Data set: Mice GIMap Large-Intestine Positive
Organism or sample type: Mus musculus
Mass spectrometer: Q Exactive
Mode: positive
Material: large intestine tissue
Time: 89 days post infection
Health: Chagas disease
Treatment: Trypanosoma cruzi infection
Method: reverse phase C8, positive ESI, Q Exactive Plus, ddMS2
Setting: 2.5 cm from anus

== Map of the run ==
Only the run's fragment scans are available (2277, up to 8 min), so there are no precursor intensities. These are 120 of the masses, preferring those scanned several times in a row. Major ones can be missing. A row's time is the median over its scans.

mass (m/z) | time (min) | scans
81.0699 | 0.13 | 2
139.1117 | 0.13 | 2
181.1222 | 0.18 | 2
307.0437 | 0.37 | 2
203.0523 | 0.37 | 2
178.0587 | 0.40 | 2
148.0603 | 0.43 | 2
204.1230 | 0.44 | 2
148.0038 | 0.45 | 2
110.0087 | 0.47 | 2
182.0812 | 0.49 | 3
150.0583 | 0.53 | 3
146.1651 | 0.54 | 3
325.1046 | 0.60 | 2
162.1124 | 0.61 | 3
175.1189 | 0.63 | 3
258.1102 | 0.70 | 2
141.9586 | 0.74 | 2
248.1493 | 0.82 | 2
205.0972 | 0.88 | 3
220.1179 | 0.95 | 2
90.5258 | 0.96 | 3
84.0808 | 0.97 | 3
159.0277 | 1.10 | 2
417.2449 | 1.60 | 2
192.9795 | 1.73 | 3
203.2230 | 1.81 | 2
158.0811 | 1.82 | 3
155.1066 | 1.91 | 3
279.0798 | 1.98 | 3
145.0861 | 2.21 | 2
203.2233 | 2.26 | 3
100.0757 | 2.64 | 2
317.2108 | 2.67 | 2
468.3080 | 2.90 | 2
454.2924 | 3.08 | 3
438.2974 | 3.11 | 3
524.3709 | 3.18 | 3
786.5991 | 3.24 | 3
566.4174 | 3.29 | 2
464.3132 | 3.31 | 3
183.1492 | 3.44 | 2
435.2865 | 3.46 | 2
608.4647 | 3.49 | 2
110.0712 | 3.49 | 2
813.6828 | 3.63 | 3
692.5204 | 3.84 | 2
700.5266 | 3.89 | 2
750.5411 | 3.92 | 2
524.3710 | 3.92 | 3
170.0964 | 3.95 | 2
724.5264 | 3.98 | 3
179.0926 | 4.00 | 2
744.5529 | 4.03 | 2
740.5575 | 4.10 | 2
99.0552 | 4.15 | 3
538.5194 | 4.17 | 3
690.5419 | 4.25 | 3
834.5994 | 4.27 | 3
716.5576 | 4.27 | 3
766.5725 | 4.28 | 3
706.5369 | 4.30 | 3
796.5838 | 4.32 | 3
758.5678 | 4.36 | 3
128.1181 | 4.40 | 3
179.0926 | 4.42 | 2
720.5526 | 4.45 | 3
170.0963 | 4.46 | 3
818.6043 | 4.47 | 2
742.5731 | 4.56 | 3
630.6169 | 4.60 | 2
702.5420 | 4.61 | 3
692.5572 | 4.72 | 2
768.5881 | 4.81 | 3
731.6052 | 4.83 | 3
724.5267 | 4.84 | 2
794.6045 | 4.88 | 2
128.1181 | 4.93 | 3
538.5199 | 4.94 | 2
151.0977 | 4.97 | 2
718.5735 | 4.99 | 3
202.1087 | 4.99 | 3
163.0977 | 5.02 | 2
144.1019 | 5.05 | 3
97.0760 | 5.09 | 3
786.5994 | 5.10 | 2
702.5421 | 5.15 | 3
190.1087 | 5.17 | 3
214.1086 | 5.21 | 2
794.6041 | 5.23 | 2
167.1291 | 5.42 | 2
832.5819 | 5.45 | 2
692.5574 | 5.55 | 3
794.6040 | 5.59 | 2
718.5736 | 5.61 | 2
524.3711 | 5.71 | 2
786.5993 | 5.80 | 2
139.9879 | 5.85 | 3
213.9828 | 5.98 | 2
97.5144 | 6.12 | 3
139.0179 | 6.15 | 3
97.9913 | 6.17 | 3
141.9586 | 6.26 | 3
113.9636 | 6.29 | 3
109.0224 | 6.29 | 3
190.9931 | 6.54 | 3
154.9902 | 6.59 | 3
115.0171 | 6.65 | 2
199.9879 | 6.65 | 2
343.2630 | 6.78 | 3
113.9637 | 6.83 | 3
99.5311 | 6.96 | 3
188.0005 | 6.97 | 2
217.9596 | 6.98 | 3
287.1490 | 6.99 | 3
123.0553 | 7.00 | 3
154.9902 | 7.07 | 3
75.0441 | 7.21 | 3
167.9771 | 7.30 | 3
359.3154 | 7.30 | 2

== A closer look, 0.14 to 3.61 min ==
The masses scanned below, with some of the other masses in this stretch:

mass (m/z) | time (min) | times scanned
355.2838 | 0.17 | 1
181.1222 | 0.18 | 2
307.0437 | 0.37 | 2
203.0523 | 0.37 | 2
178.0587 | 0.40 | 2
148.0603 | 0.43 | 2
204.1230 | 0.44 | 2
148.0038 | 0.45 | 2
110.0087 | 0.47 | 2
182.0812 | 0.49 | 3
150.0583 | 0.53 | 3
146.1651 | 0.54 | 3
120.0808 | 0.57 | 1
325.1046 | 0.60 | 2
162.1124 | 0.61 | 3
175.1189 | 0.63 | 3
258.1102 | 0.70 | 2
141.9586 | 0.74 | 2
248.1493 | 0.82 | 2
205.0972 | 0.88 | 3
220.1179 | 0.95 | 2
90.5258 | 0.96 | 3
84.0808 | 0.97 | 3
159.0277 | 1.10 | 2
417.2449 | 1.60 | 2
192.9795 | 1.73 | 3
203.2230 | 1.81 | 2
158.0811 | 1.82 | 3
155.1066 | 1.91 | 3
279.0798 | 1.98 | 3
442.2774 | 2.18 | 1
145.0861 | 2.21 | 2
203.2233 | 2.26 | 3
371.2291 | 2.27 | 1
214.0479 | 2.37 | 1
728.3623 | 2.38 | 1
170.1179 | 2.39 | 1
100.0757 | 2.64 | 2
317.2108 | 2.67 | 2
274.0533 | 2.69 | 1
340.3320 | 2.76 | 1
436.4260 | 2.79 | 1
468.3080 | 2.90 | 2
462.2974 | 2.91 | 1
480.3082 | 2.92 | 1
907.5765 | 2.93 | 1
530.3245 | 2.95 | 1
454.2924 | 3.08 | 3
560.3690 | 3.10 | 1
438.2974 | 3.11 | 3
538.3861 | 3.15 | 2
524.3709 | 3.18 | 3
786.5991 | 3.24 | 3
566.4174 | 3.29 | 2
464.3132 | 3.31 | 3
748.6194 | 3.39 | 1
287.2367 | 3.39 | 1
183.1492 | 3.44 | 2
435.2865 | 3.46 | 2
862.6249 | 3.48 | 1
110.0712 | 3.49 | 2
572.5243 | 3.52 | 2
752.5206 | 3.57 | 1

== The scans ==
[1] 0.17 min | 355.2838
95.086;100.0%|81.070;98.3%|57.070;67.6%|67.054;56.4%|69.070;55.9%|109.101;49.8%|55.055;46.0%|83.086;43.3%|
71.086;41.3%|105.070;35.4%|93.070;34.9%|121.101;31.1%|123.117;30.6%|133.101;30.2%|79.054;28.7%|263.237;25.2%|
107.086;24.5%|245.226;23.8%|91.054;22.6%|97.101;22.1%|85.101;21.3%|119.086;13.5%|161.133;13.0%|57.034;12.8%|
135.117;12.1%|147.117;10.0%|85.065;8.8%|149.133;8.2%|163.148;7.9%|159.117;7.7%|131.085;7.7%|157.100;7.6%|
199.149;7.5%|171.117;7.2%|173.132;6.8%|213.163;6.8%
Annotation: C21H38O4, [M+H]+: MG 18:2 or an isomer (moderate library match).
Annotated peaks: m/z 149.133 C11H17+; m/z 147.117 C11H15+; m/z 135.117 C10H15+; m/z 133.101 C10H13+; m/z 131.085 C10H11+; m/z 123.117 C9H15+; m/z 121.101 C9H13+; m/z 119.086 C9H11+; m/z 109.101 C8H13+; m/z 107.086 C8H11+; m/z 105.070 C8H9+; m/z 97.101 C7H13+; m/z 95.086 C7H11+; m/z 93.070 C7H9+; m/z 91.054 C7H7+; m/z 83.086 C6H11+; m/z 81.070 C6H9+; m/z 79.054 C6H7+; m/z 71.086 C5H11+; m/z 69.070 C5H9+; m/z 67.054 C5H7+; m/z 57.070 C4H9+; m/z 57.034 C3H5O+; m/z 55.055 C4H7+

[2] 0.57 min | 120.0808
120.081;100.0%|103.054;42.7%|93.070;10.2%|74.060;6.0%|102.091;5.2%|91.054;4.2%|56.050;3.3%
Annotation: Phenylethanolamine, C8H11NO, [M+H-H2O]+, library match (level 2). SMILES NCC(O)c1ccccc1.
Annotated peaks: m/z 120.081 C8H10N+ precursor; m/z 103.054 C8H7+ loss of NH3; m/z 93.070 C7H9+ loss of HCN; m/z 91.054 C7H7+ benzyl/tropylium

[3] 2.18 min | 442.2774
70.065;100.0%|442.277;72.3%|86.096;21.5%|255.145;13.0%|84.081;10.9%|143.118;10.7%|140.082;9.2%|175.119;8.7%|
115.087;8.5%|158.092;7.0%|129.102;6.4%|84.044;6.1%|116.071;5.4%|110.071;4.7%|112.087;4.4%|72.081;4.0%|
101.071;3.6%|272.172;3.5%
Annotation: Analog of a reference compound (CCC(C)C(N)C(=O)N1CCCC1C(=O)NC(CCCN=C(N)N)C(=O)O); mass difference +57.0215, +C2H3NO. Likely C19H35N7O5, observed as [M+H]+. The formula is firmer than the structure.
Annotated peaks: m/z 442.277 C19H36N7O5+ precursor; m/z 272.172 C11H22N5O3+; m/z 255.145 C11H19N4O3+; m/z 175.119 C6H15N4O2+; m/z 158.092 C6H12N3O2+; m/z 143.118 C7H15N2O+; m/z 140.082 C6H10N3O+; m/z 129.102 C6H13N2O+; m/z 116.071 C5H10NO2+; m/z 115.087 C5H11N2O+; m/z 112.087 C5H10N3+; m/z 110.071 C5H8N3+; m/z 86.096 C5H12N+; m/z 84.081 C5H10N+; m/z 84.044 C4H6NO+; m/z 72.081 C4H10N+; m/z 70.065 C4H8N+

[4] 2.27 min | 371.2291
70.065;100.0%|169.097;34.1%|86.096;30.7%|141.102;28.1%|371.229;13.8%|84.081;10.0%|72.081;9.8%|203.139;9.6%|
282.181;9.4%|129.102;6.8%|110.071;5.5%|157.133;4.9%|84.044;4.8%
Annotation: Likely formula C17H30N4O5 ([M+H]+, ion C17H31N4O5+). (p = 0.97). Class: Polypeptides.
Annotated peaks: m/z 371.229 C17H31N4O5+ precursor; m/z 282.181 C14H24N3O3+ loss of C3H7NO2; m/z 203.139 C9H19N2O3+; m/z 169.097 C8H13N2O2+; m/z 157.133 C8H17N2O+; m/z 141.102 C7H13N2O+; m/z 129.102 C6H13N2O+; m/z 110.071 C5H8N3+; m/z 86.096 C5H12N+; m/z 84.081 C5H10N+; m/z 84.044 C4H6NO+; m/z 72.081 C4H10N+; m/z 70.065 C4H8N+
Chance of each structure for C17H30N4O5 [M+H]+: CCC(C)C(NC(=O)C1CCCN1C(=O)C(C)N)C(=O)NC(C)C(=O)O (in silico), p=19%; something else, p=81%

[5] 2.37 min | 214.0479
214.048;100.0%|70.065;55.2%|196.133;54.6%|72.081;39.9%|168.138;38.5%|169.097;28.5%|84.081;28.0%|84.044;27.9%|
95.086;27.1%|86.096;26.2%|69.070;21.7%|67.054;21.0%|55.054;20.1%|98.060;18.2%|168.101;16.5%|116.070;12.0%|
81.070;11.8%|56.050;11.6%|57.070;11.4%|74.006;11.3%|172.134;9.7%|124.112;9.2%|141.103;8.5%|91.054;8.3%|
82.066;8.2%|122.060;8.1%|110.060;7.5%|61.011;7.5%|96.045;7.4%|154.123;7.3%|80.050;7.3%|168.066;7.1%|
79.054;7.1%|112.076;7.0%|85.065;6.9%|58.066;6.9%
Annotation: Losses from the precursor: H3PO4 to 116.070. Low-mass fragments fit 122.060 C7H8NO+, 116.070 C5H10NO2+, 110.060 C6H8NO+, 96.045 C5H6NO+, 91.054 C7H7+, 84.044 C4H6NO+, 80.050 C5H6N+, 79.054 C6H7+, 72.081 C4H10N+, 70.065 C4H8N+, 67.054 C5H7+, 58.066 C3H8N+, 57.070 C4H9+, 56.050 C3H6N+, 55.054 C4H7+. Often a marker: 91.054 (benzyl or tropylium), 84.044 (glutamate or glutamine fragment), 70.065 (proline immonium); isomers are possible. No formula scored well. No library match.

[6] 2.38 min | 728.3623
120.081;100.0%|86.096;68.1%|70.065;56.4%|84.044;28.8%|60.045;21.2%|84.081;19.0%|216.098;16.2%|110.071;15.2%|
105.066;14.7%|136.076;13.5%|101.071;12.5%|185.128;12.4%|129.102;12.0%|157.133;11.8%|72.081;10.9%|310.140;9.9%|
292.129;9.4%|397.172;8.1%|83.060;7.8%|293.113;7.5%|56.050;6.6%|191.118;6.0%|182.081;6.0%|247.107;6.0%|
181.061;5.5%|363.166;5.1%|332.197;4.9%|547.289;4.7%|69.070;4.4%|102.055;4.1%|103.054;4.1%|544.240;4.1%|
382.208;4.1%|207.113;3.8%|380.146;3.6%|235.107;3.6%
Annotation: Likely formula C35H49N7O10 ([M+H]+, ion C35H50N7O10+). (p = 0.98). Class: Carboxylic acids and derivatives.
Annotated peaks: m/z 544.240 C26H34N5O8+; m/z 397.172 C17H25N4O7+; m/z 332.197 C18H26N3O3+; m/z 293.113 C14H17N2O5+; m/z 292.129 C14H18N3O4+; m/z 247.107 C13H15N2O3+; m/z 216.098 C8H14N3O4+; m/z 191.118 C11H15N2O+; m/z 185.128 C9H17N2O2+; m/z 182.081 C9H12NO3+; m/z 181.061 C8H9N2O3+; m/z 157.133 C8H17N2O+; m/z 136.076 C8H10NO+; m/z 129.102 C6H13N2O+; m/z 120.081 C8H10N+; m/z 110.071 C5H8N3+; m/z 105.066 C3H9N2O2+; m/z 103.054 C8H7+; m/z 102.055 C4H8NO2+; m/z 101.071 C4H9N2O+; m/z 86.096 C5H12N+; m/z 84.081 C5H10N+; m/z 84.044 C4H6NO+; m/z 83.060 C4H7N2+; m/z 72.081 C4H10N+; m/z 70.065 C4H8N+; m/z 69.070 C5H9+; m/z 60.045 C2H6NO+; m/z 56.050 C3H6N+
Chance of each structure for C35H49N7O10 [M+H]+: CCC(C)C(N)C(=O)NC(C)C(=O)NC(Cc1ccccc1)C(=O)NC(CO)C(=O)NC(CCC(N)=O)C(=O)NC(Cc1ccc(O)cc1)C(=O)O (in silico), p=19%; something else, p=81%

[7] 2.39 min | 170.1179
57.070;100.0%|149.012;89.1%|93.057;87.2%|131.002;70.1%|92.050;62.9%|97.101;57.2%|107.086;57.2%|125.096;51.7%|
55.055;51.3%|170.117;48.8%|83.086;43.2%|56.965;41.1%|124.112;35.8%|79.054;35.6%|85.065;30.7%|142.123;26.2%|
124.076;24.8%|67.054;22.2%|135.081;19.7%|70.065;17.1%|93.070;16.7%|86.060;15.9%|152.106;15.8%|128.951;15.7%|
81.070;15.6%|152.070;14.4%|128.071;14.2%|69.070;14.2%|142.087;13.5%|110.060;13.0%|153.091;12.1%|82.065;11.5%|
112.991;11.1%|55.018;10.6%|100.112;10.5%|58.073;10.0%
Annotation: Ion formula C9H16NO2+; adduct and structure open. (p = 1.00).
Annotated peaks: m/z 170.117 C9H16NO2+ precursor; m/z 153.091 C9H13O2+ loss of NH3; m/z 152.106 C9H14NO+ loss of H2O; m/z 142.123 C8H16NO+ loss of CO; m/z 142.087 C7H12NO2+ loss of C2H4; m/z 135.081 C9H11O+ loss of H2O + NH3; m/z 128.071 C6H10NO2+ loss of C3H6; m/z 125.096 C8H13O+ loss of CH3NO; m/z 124.112 C8H14N+ loss of CH2O2; m/z 124.076 C7H10NO+ loss of C2H6O; m/z 110.060 C6H8NO+ loss of C3H8O; m/z 107.086 C8H11+ loss of CH5NO2; m/z 100.112 C6H14N+ loss of C3H2O2; m/z 97.101 C7H13+ loss of C2H3NO2; m/z 93.070 C7H9+ loss of C2H7NO2; m/z 93.057 C6H7N+•; m/z 92.050 C6H6N+; m/z 86.060 C4H8NO+ loss of C5H8O; m/z 85.065 C5H9O+ loss of C4H7NO; m/z 83.086 C6H11+ loss of C3H5NO2; m/z 82.065 C5H8N+ loss of C4H8O2; m/z 81.070 C6H9+ loss of C3H7NO2; m/z 79.054 C6H7+ loss of C3H9NO2; m/z 70.065 C4H8N+; m/z 69.070 C5H9+; m/z 67.054 C5H7+; m/z 57.070 C4H9+; m/z 55.055 C4H7+; m/z 55.018 C3H3O+

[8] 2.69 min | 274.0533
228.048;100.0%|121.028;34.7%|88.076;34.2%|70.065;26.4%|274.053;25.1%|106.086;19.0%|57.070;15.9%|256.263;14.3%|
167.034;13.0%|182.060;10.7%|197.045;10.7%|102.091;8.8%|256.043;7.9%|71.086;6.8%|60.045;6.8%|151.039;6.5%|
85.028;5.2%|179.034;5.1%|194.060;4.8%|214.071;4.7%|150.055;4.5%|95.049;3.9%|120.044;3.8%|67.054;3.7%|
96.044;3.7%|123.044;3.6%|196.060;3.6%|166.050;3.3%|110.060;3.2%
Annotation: Ion C14H12NO3S+; neutral C14H11NO3S, RDBE 10; structure open.
Annotated peaks: m/z 274.053 C14H12NO3S+ precursor; m/z 256.043 C14H10NO2S+ loss of H2O; m/z 228.048 C13H10NOS+ loss of CH2O2; m/z 194.060 C13H8NO+ loss of CH4O2S; m/z 182.060 C12H8NO+ loss of C2H4O2S; m/z 151.039 C8H7O3+; m/z 150.055 C8H8NO2+; m/z 121.028 C7H5O2+; m/z 85.028 C4H5O2+; m/z 60.045 C2H6NO+

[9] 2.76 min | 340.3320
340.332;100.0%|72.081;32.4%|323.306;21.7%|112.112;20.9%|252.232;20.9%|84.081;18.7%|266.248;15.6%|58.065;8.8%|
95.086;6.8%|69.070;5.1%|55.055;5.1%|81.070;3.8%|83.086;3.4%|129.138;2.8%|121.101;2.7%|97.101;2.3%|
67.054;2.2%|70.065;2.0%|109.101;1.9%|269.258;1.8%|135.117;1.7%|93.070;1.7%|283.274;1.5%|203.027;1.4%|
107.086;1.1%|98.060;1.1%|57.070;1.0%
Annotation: Likely formula C20H41N3O ([M+H]+, ion C20H42N3O+). (p = 0.96). Class: Carboximidic acids and derivatives.
Annotated peaks: m/z 340.332 C20H42N3O+ precursor; m/z 323.306 C20H39N2O+ loss of NH3; m/z 283.274 C17H35N2O+ loss of C3H7N; m/z 269.258 C16H33N2O+ loss of C4H9N; m/z 266.248 C17H32NO+ loss of C3H10N2; m/z 252.232 C16H30NO+ loss of C4H12N2; m/z 135.117 C10H15+; m/z 129.138 C7H17N2+; m/z 121.101 C9H13+; m/z 112.112 C7H14N+; m/z 109.101 C8H13+; m/z 97.101 C7H13+; m/z 95.086 C7H11+; m/z 93.070 C7H9+; m/z 84.081 C5H10N+; m/z 83.086 C6H11+; m/z 81.070 C6H9+; m/z 72.081 C4H10N+; m/z 70.065 C4H8N+; m/z 69.070 C5H9+; m/z 67.054 C5H7+; m/z 58.065 C3H8N+; m/z 55.055 C4H7+

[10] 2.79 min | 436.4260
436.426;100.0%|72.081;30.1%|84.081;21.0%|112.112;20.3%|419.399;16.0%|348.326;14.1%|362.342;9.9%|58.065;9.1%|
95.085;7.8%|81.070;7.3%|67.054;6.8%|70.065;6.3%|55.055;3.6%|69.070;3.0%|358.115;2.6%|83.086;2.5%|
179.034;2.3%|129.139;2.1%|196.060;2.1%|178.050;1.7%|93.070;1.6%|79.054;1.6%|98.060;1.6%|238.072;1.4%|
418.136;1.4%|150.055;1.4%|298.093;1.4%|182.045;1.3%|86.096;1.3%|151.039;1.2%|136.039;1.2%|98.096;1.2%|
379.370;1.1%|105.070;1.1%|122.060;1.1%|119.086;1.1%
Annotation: C27H53N3O, [M+H]+: FA 20:2 amide of spermidine or an isomer (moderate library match). The chain is known only by its carbons and double bonds.
Annotated peaks: m/z 436.426 C27H54N3O+ precursor; m/z 419.399 C27H51N2O+ loss of NH3; m/z 362.342 C24H44NO+ loss of C3H10N2; m/z 348.326 C23H42NO+ loss of C4H12N2; m/z 129.139 C7H17N2+; m/z 119.086 C9H11+; m/z 112.112 C7H14N+; m/z 105.070 C8H9+; m/z 98.096 C6H12N+; m/z 98.060 C5H8NO+; m/z 95.085 C7H11+; m/z 93.070 C7H9+; m/z 84.081 C5H10N+; m/z 83.086 C6H11+; m/z 81.070 C6H9+; m/z 79.054 C6H7+; m/z 72.081 C4H10N+; m/z 70.065 C4H8N+; m/z 69.070 C5H9+; m/z 67.054 C5H7+; m/z 58.065 C3H8N+; m/z 55.055 C4H7+

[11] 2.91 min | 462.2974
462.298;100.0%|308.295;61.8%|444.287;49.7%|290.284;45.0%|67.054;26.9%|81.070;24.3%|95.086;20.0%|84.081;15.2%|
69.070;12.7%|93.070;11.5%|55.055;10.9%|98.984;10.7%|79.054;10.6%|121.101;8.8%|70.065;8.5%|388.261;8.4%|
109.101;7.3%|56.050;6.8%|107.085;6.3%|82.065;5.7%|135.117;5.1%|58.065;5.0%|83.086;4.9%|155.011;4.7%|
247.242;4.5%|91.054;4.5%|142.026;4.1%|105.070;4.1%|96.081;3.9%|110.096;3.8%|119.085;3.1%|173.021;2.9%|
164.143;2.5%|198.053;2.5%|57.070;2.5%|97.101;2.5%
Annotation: Ion formula C23H45NO6P+; adduct and structure open. (p = 0.96). Class: Glycerophospholipids.
Annotated peaks: m/z 462.298 C23H45NO6P+ precursor; m/z 444.287 C23H43NO5P+ loss of H2O; m/z 388.261 C20H39NO4P+ loss of C3H6O2; m/z 308.295 C20H38NO+; m/z 290.284 C20H36N+; m/z 247.242 C18H31+; m/z 198.053 C5H13NO5P+; m/z 173.021 C3H10O6P+; m/z 164.143 C11H18N+; m/z 155.011 C3H8O5P+; m/z 142.026 C2H9NO4P+; m/z 135.117 C10H15+; m/z 121.101 C9H13+; m/z 119.085 C9H11+; m/z 110.096 C7H12N+; m/z 109.101 C8H13+; m/z 107.085 C8H11+; m/z 105.070 C8H9+; m/z 98.984 H4O4P+; m/z 97.101 C7H13+; m/z 96.081 C6H10N+; m/z 95.086 C7H11+; m/z 93.070 C7H9+; m/z 91.054 C7H7+; m/z 84.081 C5H10N+; m/z 83.086 C6H11+; m/z 82.065 C5H8N+; m/z 81.070 C6H9+; m/z 79.054 C6H7+; m/z 70.065 C4H8N+; m/z 69.070 C5H9+; m/z 67.054 C5H7+; m/z 58.065 C3H8N+; m/z 57.070 C4H9+; m/z 56.050 C3H6N+; m/z 55.055 C4H7+

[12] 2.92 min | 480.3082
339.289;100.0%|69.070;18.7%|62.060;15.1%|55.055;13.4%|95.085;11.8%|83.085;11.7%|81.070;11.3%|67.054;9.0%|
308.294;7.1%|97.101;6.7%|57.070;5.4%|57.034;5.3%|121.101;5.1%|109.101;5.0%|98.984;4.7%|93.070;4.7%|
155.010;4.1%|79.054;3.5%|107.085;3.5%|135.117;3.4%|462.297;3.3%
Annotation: Level 3: LPE 18:1 | C23H46NO7P | [M+H]+.
Annotated peaks: m/z 339.289 C21H39O3+; m/z 308.294 C20H38NO+; m/z 155.010 C3H8O5P+; m/z 121.101 C9H13+; m/z 109.101 C8H13+; m/z 98.984 H4O4P+; m/z 97.101 C7H13+; m/z 95.085 C7H11+; m/z 93.070 C7H9+; m/z 83.085 C6H11+; m/z 81.070 C6H9+; m/z 69.070 C5H9+; m/z 67.054 C5H7+; m/z 62.060 C2H8NO+; m/z 57.070 C4H9+; m/z 57.034 C3H5O+; m/z 55.055 C4H7+

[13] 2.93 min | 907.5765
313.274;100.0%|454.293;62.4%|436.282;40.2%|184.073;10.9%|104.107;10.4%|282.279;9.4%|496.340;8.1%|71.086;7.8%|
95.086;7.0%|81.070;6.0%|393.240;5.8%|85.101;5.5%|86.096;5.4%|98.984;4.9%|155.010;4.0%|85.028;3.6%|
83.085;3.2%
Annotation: Ion formula C42H89N2O14P2+; adduct and structure open. (p = 0.99). Class: Glycerophospholipids.
Annotated peaks: m/z 496.340 C24H51NO7P+; m/z 454.293 C21H45NO7P+; m/z 436.282 C21H43NO6P+; m/z 313.274 C19H37O3+; m/z 282.279 C18H36NO+; m/z 184.073 C5H15NO4P+; m/z 104.107 C5H14NO+; m/z 98.984 H4O4P+; m/z 95.086 C7H11+; m/z 86.096 C5H12N+; m/z 85.101 C6H13+; m/z 81.070 C6H9+; m/z 71.086 C5H11+

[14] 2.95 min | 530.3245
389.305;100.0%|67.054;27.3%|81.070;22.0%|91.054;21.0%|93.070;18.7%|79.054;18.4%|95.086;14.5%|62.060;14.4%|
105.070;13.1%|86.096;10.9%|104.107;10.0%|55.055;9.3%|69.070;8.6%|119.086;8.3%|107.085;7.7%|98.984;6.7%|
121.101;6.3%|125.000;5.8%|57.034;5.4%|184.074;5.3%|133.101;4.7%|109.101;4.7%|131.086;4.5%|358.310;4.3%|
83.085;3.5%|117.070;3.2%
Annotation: Ion formula C27H49NO7P+; adduct and structure open. (p = 1.00). Class: Glycerophospholipids.
Annotated peaks: m/z 389.305 C25H41O3+; m/z 358.310 C24H40NO+; m/z 184.074 C5H15NO4P+; m/z 133.101 C10H13+; m/z 131.086 C10H11+; m/z 125.000 C2H6O4P+; m/z 121.101 C9H13+; m/z 119.086 C9H11+; m/z 109.101 C8H13+; m/z 107.085 C8H11+; m/z 105.070 C8H9+; m/z 104.107 C5H14NO+; m/z 98.984 H4O4P+; m/z 95.086 C7H11+; m/z 93.070 C7H9+; m/z 91.054 C7H7+; m/z 86.096 C5H12N+; m/z 81.070 C6H9+; m/z 79.054 C6H7+; m/z 69.070 C5H9+; m/z 67.054 C5H7+; m/z 62.060 C2H8NO+; m/z 57.034 C3H5O+; m/z 55.055 C4H7+

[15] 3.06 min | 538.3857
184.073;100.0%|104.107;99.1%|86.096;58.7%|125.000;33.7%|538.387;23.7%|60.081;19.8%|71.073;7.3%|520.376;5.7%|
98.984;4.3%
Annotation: Level 3: LPC 19:0 | C27H56NO7P | [M+H]+.
Annotated peaks: m/z 538.387 C27H57NO7P+ precursor; m/z 520.376 C27H55NO6P+ loss of H2O; m/z 184.073 C5H15NO4P+; m/z 125.000 C2H6O4P+; m/z 104.107 C5H14NO+; m/z 98.984 H4O4P+; m/z 86.096 C5H12N+; m/z 60.081 C3H10N+

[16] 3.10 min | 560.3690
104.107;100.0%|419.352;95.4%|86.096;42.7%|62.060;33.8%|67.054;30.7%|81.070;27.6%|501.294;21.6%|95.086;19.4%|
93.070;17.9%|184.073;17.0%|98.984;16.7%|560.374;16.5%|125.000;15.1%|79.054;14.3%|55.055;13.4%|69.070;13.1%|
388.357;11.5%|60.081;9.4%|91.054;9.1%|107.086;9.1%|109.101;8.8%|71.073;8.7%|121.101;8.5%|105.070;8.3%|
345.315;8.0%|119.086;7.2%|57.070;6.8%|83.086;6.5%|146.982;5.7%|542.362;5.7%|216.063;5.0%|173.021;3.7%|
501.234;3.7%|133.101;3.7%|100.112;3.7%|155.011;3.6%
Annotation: Elutes with scan 15, and together they fit one molecule, C27H56NO7P, as [M+H]+ there and [M+Na]+ here. So this ion is probably C27H56NNaO7P+.
Annotated peaks: m/z 560.374 C27H56NNaO7P+ precursor; m/z 501.294 C24H47NaO7P+ loss of C3H9N; m/z 388.357 C26H46NO+; m/z 345.315 C24H41O+; m/z 146.982 C2H5NaO4P+; m/z 121.101 C9H13+; m/z 119.086 C9H11+; m/z 109.101 C8H13+; m/z 107.086 C8H11+; m/z 105.070 C8H9+; m/z 104.107 C5H14NO+; m/z 95.086 C7H11+; m/z 93.070 C7H9+; m/z 91.054 C7H7+; m/z 86.096 C5H12N+; m/z 83.086 C6H11+; m/z 81.070 C6H9+; m/z 79.054 C6H7+; m/z 69.070 C5H9+; m/z 67.054 C5H7+; m/z 62.060 C2H8NO+; m/z 60.081 C3H10N+; m/z 57.070 C4H9+; m/z 55.055 C4H7+

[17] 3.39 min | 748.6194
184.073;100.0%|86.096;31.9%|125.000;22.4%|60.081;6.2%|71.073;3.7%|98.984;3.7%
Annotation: ether phosphatidylcholine; PC O-34:0; C42H86NO7P; [M+H]+.
Annotated peaks: m/z 184.073 C5H15NO4P+; m/z 125.000 C2H6O4P+; m/z 86.096 C5H12N+; m/z 60.081 C3H10N+

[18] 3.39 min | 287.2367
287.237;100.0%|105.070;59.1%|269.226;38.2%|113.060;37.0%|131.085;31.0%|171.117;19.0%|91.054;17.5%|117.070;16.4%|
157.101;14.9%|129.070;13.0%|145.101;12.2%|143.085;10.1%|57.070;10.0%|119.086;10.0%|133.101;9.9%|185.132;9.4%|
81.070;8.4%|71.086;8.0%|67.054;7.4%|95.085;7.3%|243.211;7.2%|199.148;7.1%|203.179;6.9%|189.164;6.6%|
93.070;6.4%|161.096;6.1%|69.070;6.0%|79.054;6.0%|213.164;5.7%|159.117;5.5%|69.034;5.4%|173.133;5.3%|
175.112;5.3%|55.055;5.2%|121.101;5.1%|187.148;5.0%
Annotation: Ion formula C20H31O+; adduct and structure open. (p = 1.00).
Annotated peaks: m/z 287.237 C20H31O+ precursor; m/z 269.226 C20H29+ loss of H2O; m/z 243.211 C18H27+ loss of C2H4O; m/z 213.164 C16H21+ loss of C4H10O; m/z 203.179 C15H23+ loss of C5H8O; m/z 199.148 C15H19+ loss of C5H12O; m/z 189.164 C14H21+ loss of C6H10O; m/z 187.148 C14H19+; m/z 185.132 C14H17+; m/z 175.112 C12H15O+; m/z 173.133 C13H17+; m/z 171.117 C13H15+; m/z 161.096 C11H13O+; m/z 159.117 C12H15+; m/z 157.101 C12H13+; m/z 145.101 C11H13+; m/z 143.085 C11H11+; m/z 133.101 C10H13+; m/z 131.085 C10H11+; m/z 129.070 C10H9+; m/z 121.101 C9H13+; m/z 119.086 C9H11+; m/z 117.070 C9H9+; m/z 105.070 C8H9+; m/z 95.085 C7H11+; m/z 93.070 C7H9+; m/z 91.054 C7H7+; m/z 81.070 C6H9+; m/z 79.054 C6H7+; m/z 71.086 C5H11+; m/z 69.070 C5H9+; m/z 69.034 C4H5O+; m/z 67.054 C5H7+; m/z 57.070 C4H9+; m/z 55.055 C4H7+

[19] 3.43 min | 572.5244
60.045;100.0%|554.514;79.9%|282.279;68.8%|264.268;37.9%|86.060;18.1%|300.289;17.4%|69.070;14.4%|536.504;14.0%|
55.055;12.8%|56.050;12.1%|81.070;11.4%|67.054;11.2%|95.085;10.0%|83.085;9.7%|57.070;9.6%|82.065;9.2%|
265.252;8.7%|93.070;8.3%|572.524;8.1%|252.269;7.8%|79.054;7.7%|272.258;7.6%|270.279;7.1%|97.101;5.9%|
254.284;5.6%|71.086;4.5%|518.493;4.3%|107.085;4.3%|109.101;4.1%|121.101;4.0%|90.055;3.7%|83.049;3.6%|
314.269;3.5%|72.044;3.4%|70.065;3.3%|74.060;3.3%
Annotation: Ion formula C34H70NO5+; adduct and structure open. (p = 1.00). Class: Sphingolipids.
Annotated peaks: m/z 572.524 C34H70NO5+ precursor; m/z 554.514 C34H68NO4+ loss of H2O; m/z 536.504 C34H66NO3+ loss of 2 H2O; m/z 518.493 C34H64NO2+ loss of 3 H2O; m/z 300.289 C18H38NO2+; m/z 282.279 C18H36NO+; m/z 272.258 C16H34NO2+; m/z 270.279 C17H36NO+; m/z 265.252 C18H33O+; m/z 264.268 C18H34N+; m/z 254.284 C17H36N+; m/z 252.269 C17H34N+; m/z 109.101 C8H13+; m/z 107.085 C8H11+; m/z 97.101 C7H13+; m/z 95.085 C7H11+; m/z 93.070 C7H9+; m/z 86.060 C4H8NO+; m/z 83.085 C6H11+; m/z 82.065 C5H8N+; m/z 81.070 C6H9+; m/z 79.054 C6H7+; m/z 71.086 C5H11+; m/z 69.070 C5H9+; m/z 67.054 C5H7+; m/z 60.045 C2H6NO+; m/z 57.070 C4H9+; m/z 56.050 C3H6N+; m/z 55.055 C4H7+

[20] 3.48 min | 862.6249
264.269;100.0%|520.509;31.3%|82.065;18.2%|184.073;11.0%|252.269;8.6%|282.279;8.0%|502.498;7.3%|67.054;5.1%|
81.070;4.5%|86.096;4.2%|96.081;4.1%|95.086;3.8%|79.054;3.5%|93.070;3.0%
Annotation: C46H87NO13, [M+H]+: Hex2Cer 18:1;O2/16:0 or an isomer (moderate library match). (dihexosylceramide).
Annotated peaks: m/z 520.509 C34H66NO2+; m/z 502.498 C34H64NO+; m/z 282.279 C18H36NO+; m/z 264.269 C18H34N+; m/z 252.269 C17H34N+

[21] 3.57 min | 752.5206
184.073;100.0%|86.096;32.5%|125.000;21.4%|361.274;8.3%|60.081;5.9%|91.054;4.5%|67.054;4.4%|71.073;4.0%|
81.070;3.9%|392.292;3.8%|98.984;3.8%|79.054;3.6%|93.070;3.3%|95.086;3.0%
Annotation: Level 3: PC 34:5 | C42H74NO8P | [M+H]+.
Annotated peaks: m/z 361.274 C23H37O3+; m/z 184.073 C5H15NO4P+; m/z 125.000 C2H6O4P+; m/z 91.054 C7H7+; m/z 86.096 C5H12N+; m/z 67.054 C5H7+; m/z 60.081 C3H10N+

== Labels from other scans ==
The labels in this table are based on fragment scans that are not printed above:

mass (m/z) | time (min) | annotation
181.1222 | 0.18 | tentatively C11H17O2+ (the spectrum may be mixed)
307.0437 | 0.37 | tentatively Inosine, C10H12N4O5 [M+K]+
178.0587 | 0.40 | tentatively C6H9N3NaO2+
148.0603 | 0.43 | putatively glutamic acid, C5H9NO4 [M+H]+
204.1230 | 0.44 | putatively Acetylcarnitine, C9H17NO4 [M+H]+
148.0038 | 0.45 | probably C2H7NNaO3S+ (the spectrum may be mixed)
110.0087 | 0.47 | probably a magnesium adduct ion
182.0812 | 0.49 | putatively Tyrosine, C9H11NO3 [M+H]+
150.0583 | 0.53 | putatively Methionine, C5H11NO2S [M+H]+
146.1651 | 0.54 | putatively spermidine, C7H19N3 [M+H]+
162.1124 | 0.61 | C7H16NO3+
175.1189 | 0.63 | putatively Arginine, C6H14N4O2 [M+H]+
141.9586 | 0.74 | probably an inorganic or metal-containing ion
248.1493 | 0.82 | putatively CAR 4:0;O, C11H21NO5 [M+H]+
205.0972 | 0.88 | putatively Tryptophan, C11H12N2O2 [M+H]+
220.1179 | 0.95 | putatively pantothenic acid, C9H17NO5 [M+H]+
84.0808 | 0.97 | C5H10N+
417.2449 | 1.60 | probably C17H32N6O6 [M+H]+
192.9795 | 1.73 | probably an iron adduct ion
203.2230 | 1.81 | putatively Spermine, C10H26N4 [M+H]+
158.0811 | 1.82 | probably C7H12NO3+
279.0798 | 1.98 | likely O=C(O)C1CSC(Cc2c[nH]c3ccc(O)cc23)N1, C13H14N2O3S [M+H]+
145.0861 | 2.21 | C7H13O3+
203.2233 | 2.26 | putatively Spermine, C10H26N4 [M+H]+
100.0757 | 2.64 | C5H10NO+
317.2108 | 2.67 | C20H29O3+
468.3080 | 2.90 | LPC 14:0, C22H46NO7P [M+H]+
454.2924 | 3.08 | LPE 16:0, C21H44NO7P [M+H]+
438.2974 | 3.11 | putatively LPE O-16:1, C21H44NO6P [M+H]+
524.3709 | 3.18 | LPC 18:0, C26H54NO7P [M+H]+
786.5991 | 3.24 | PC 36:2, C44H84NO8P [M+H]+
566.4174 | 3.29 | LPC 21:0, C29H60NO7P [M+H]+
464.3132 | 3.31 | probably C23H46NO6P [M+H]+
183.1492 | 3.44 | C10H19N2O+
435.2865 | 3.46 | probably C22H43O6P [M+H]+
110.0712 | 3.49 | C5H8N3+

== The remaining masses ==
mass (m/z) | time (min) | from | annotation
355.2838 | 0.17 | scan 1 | tentatively MG 18:2 or an isomer, C21H38O4 [M+H]+
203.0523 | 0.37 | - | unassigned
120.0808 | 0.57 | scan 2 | putatively Phenylethanolamine, C8H11NO [M+H-H2O]+
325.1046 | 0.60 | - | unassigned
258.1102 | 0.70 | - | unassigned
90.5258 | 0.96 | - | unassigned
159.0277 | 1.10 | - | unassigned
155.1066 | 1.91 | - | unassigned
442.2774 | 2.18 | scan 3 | probably C19H35N7O5 [M+H]+
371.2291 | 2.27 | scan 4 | probably C17H30N4O5 [M+H]+
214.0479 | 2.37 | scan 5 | unassigned
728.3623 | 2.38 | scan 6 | probably C35H49N7O10 [M+H]+
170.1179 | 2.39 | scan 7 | C9H16NO2+
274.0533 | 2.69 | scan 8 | C14H12NO3S+
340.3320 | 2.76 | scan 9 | probably C20H41N3O [M+H]+
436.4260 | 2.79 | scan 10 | tentatively FA 20:2 amide of spermidine or an isomer, C27H53N3O [M+H]+
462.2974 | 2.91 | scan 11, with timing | probably [M+H-H2O]+ of the molecule that gives 480.3082 (LPE 18:1)
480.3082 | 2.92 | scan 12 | LPE 18:1, C23H46NO7P [M+H]+
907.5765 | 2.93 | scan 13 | C42H89N2O14P2+
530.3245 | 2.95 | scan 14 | C27H49NO7P+
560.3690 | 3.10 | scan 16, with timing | probably [M+Na]+ of the molecule that gives 538.3861 (LPC 19:0)
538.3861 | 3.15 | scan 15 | LPC 19:0, C27H56NO7P [M+H]+
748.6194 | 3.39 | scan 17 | PC O-34:0, C42H86NO7P [M+H]+
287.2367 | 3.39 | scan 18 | C20H31O+
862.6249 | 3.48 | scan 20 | tentatively Hex2Cer 18:1;O2/16:0 or an isomer, C46H87NO13 [M+H]+
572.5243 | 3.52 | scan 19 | C34H70NO5+
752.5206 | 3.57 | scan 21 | PC 34:5, C42H74NO8P [M+H]+

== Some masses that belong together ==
- At 2.92 min, 2 masses probably come from one molecule, LPE 18:1 (C23H46NO7P): 480.3082 [M+H]+ and 462.2974 [M+H-H2O]+.
- At 3.15 min, 2 masses probably come from one molecule, LPC 19:0 (C27H56NO7P): 538.3861 [M+H]+ and 560.3690 [M+Na]+.